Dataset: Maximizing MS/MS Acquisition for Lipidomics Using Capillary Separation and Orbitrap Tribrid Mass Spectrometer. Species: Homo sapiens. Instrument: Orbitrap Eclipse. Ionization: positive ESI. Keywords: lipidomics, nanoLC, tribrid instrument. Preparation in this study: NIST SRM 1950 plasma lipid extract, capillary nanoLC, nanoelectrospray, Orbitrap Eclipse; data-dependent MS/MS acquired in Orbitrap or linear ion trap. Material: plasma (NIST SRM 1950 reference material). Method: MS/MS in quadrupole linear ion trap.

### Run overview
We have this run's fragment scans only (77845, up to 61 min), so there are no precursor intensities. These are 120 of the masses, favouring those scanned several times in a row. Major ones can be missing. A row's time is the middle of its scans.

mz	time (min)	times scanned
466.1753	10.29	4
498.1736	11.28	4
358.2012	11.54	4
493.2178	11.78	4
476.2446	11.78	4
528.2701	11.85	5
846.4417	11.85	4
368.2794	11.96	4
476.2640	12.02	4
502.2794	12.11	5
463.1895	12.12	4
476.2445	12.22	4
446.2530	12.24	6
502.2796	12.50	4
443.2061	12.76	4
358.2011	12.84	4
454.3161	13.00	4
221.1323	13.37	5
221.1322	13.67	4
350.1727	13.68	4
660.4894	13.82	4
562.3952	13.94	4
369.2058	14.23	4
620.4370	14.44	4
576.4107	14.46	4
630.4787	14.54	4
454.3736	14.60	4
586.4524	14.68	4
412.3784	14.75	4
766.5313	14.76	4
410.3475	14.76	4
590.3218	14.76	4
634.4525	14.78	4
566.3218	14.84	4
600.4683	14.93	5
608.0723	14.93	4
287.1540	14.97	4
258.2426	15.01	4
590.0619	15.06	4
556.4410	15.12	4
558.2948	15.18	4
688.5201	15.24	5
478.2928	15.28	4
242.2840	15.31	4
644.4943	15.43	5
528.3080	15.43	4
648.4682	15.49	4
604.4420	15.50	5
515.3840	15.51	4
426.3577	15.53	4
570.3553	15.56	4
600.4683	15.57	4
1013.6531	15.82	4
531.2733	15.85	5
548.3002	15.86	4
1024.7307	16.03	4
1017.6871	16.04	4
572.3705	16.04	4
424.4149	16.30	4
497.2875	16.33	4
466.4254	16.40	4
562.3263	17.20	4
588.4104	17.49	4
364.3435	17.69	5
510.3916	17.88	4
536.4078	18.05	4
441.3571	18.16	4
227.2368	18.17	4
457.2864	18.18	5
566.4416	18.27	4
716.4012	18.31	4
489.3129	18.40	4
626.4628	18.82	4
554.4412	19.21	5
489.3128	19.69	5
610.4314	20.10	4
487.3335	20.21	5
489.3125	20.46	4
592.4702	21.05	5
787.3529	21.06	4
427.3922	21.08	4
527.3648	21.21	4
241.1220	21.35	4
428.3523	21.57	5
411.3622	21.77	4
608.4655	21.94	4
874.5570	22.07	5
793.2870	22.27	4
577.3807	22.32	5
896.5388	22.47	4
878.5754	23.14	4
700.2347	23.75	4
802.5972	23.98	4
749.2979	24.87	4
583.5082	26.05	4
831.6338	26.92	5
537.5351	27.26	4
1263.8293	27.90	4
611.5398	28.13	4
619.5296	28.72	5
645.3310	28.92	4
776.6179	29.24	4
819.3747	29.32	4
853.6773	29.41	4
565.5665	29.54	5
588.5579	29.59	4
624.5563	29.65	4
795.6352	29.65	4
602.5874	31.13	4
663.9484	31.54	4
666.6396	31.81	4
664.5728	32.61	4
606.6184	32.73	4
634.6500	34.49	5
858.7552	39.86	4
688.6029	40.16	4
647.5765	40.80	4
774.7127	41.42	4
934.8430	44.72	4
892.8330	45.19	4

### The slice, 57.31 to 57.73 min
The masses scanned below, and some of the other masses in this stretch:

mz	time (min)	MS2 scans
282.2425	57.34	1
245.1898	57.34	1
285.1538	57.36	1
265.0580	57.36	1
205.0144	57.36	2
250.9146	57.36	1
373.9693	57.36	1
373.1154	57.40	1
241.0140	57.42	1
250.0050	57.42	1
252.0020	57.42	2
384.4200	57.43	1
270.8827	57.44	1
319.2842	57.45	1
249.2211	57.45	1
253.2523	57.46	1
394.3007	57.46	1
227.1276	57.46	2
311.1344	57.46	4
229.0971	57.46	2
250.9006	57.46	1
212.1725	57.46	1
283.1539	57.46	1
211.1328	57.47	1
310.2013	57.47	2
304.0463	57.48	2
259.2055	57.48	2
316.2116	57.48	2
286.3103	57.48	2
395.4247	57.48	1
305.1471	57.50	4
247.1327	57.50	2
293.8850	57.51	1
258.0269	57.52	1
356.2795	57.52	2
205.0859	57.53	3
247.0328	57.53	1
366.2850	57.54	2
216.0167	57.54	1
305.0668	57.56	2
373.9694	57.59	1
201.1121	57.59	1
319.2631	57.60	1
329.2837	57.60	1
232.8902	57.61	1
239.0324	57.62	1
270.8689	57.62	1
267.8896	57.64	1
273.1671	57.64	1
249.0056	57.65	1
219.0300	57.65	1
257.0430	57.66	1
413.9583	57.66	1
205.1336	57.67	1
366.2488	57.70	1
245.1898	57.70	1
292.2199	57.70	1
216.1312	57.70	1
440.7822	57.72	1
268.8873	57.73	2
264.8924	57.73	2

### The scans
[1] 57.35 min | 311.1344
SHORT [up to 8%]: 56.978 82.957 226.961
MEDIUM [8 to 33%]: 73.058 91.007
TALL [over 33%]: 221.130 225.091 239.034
Reads as siloxane background ion. A better scan would help confirm this. Estimated probability 0.93.

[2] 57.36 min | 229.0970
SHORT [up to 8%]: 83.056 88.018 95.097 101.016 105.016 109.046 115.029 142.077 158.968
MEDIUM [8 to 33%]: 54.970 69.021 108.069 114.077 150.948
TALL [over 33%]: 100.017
Ion formula probably C13H13N2O2+. Estimated probability 0.66.

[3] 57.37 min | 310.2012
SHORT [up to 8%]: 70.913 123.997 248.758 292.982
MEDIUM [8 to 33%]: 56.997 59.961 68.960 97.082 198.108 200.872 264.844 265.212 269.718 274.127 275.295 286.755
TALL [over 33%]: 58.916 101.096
The ion is C17H28NO4+. Much of the strong signal is not assigned to this ion.

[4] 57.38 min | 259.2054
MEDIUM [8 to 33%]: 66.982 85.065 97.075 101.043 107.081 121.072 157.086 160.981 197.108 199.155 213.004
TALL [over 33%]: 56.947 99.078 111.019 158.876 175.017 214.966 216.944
No confident formula. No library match.

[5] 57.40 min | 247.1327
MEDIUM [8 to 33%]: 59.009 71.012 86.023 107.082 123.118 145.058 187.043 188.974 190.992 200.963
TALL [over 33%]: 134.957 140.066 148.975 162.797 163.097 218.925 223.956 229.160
Ion formula probably C15H19O3+. Much of the strong signal is not assigned to this ion.

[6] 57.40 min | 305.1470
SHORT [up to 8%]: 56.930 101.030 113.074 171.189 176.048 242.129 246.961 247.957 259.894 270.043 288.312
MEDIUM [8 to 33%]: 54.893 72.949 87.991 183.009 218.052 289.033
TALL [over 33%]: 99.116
Ion formula probably C14H22N2NaO4+. This ion alone may not settle the call. Estimated probability 0.75.
Annotated peaks:
m/z 99.116 C7H15+

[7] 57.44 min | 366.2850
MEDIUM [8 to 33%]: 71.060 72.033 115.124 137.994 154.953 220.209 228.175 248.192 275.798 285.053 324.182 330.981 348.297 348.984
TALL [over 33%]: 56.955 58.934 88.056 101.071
No confident formula. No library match.

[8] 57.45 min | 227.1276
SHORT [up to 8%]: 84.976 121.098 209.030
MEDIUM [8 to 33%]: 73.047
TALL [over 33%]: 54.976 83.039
The ion is C12H19O4+. A better scan would help confirm this. Much of the strong signal is not assigned to this ion.

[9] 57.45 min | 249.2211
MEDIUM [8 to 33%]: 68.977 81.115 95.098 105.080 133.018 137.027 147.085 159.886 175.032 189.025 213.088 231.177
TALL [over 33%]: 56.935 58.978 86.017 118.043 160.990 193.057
No confident formula. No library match.

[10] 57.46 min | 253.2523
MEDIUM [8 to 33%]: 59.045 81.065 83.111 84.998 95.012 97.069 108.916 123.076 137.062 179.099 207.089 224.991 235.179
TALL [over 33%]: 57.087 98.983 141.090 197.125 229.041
No confident formula. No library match.

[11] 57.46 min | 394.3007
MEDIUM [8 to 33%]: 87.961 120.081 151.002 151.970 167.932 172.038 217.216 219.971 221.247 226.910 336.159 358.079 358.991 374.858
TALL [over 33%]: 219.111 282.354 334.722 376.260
No confident formula. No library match.

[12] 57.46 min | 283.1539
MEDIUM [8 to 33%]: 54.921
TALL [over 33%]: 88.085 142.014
Ion formula probably C15H23O5+. This ion alone may not settle the call. Much of the strong signal is not assigned to this ion.

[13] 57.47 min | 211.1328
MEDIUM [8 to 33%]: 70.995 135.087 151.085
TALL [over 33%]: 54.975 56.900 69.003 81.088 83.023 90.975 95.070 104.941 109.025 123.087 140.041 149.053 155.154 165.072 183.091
Ion formula probably C12H19O3+.

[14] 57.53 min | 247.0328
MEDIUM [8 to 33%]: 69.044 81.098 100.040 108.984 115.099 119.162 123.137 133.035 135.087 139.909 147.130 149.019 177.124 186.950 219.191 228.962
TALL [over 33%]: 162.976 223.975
No confident formula. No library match.

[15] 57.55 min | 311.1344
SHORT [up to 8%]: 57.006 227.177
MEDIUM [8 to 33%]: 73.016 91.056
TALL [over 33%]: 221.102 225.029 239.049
Reads as siloxane background ion. A better scan would help confirm this. Estimated probability 0.93.

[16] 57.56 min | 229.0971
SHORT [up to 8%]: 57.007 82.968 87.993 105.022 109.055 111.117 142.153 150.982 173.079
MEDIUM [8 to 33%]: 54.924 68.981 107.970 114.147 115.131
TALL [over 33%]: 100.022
Ion formula probably C13H13N2O2+. A better scan would help confirm this. Much of the strong signal is not assigned to this ion.

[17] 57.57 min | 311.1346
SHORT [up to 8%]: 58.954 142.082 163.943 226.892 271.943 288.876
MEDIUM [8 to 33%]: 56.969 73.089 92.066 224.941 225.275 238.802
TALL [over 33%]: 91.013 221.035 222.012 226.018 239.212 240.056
Reads as siloxane background ion. A better scan would help confirm this. Estimated probability 0.93.

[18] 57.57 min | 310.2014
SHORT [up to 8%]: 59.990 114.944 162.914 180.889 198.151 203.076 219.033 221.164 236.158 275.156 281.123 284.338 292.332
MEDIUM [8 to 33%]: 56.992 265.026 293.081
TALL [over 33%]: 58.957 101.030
Ion formula probably C17H28NO4+. Much of the strong signal is not assigned to this ion.

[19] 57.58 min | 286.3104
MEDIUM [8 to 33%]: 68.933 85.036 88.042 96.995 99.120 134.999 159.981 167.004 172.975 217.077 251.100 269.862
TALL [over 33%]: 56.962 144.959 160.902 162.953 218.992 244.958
Ion formula probably C18H40NO+. Much of the strong signal is not assigned to this ion.

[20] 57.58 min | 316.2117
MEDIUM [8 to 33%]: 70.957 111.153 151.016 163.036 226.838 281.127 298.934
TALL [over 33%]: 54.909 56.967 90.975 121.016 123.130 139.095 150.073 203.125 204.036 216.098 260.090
No confident formula. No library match.

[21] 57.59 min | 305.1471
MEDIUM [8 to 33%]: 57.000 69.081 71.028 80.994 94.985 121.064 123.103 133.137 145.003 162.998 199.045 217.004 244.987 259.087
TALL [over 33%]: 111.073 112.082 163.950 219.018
Ion formula probably C14H22N2NaO4+. This ion alone may not settle the call. Much of the strong signal is not assigned to this ion.

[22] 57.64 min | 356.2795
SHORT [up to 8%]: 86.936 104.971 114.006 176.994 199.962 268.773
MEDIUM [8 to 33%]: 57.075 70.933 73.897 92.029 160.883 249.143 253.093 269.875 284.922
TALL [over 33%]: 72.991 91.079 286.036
Ion formula probably C20H38NO4+. Much of the strong signal is not assigned to this ion.

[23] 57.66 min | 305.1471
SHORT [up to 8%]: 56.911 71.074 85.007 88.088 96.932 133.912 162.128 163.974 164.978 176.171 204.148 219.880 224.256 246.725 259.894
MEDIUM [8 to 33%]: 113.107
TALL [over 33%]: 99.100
Ion formula probably C14H22N2NaO4+. This ion alone may not settle the call. Much of the strong signal is not assigned to this ion.

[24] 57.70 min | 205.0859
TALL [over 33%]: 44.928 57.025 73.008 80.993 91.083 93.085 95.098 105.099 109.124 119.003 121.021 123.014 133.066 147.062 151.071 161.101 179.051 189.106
Ion formula probably C12H13O3+. Much of the strong signal is not assigned to this ion.

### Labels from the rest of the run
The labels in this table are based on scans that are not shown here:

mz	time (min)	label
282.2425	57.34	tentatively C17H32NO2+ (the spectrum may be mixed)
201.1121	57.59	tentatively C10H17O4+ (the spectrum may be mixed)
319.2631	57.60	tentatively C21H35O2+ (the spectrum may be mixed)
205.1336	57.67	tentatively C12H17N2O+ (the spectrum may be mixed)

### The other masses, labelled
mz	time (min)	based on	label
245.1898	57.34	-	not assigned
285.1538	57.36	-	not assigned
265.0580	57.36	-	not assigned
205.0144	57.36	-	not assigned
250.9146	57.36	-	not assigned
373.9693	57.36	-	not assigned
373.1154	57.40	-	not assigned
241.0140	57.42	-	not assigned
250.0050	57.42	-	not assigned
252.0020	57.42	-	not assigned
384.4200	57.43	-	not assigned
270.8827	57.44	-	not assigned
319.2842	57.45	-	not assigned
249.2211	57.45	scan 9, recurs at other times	not assigned (perhaps background, or a peak's tail)
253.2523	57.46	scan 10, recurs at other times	not assigned (perhaps background, or a peak's tail)
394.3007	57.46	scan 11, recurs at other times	not assigned (perhaps background, or a peak's tail)
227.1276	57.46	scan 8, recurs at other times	probably C12H19O4+ (the spectrum may be mixed) (perhaps background, or a peak's tail)
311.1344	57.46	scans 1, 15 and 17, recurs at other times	probably a siloxane background ion (perhaps background, or a peak's tail)
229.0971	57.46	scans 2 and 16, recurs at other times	tentatively C13H13N2O2+ (perhaps background, or a peak's tail)
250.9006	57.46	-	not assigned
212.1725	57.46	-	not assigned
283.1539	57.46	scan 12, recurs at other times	tentatively C15H23O5+ (the spectrum may be mixed) (perhaps background, or a peak's tail)
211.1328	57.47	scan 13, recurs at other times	tentatively C12H19O3+ (perhaps background, or a peak's tail)
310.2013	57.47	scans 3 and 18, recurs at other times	probably C17H28NO4+ (the spectrum may be mixed) (perhaps background, or a peak's tail)
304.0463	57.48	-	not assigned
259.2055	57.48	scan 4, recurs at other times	not assigned (perhaps background, or a peak's tail)
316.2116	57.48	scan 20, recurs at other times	not assigned (perhaps background, or a peak's tail)
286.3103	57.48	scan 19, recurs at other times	tentatively C18H40NO+ (the spectrum may be mixed) (perhaps background, or a peak's tail)
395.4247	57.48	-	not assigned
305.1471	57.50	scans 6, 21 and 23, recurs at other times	tentatively C14H22N2NaO4+ (perhaps background, or a peak's tail)
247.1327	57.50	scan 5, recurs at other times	tentatively C15H19O3+ (the spectrum may be mixed) (perhaps background, or a peak's tail)
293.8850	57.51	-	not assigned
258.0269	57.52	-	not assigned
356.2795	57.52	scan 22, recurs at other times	tentatively C20H38NO4+ (the spectrum may be mixed) (perhaps background, or a peak's tail)
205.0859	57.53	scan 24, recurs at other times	tentatively C12H13O3+ (the spectrum may be mixed) (perhaps background, or a peak's tail)
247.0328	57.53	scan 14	not assigned
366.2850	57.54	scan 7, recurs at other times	not assigned (perhaps background, or a peak's tail)
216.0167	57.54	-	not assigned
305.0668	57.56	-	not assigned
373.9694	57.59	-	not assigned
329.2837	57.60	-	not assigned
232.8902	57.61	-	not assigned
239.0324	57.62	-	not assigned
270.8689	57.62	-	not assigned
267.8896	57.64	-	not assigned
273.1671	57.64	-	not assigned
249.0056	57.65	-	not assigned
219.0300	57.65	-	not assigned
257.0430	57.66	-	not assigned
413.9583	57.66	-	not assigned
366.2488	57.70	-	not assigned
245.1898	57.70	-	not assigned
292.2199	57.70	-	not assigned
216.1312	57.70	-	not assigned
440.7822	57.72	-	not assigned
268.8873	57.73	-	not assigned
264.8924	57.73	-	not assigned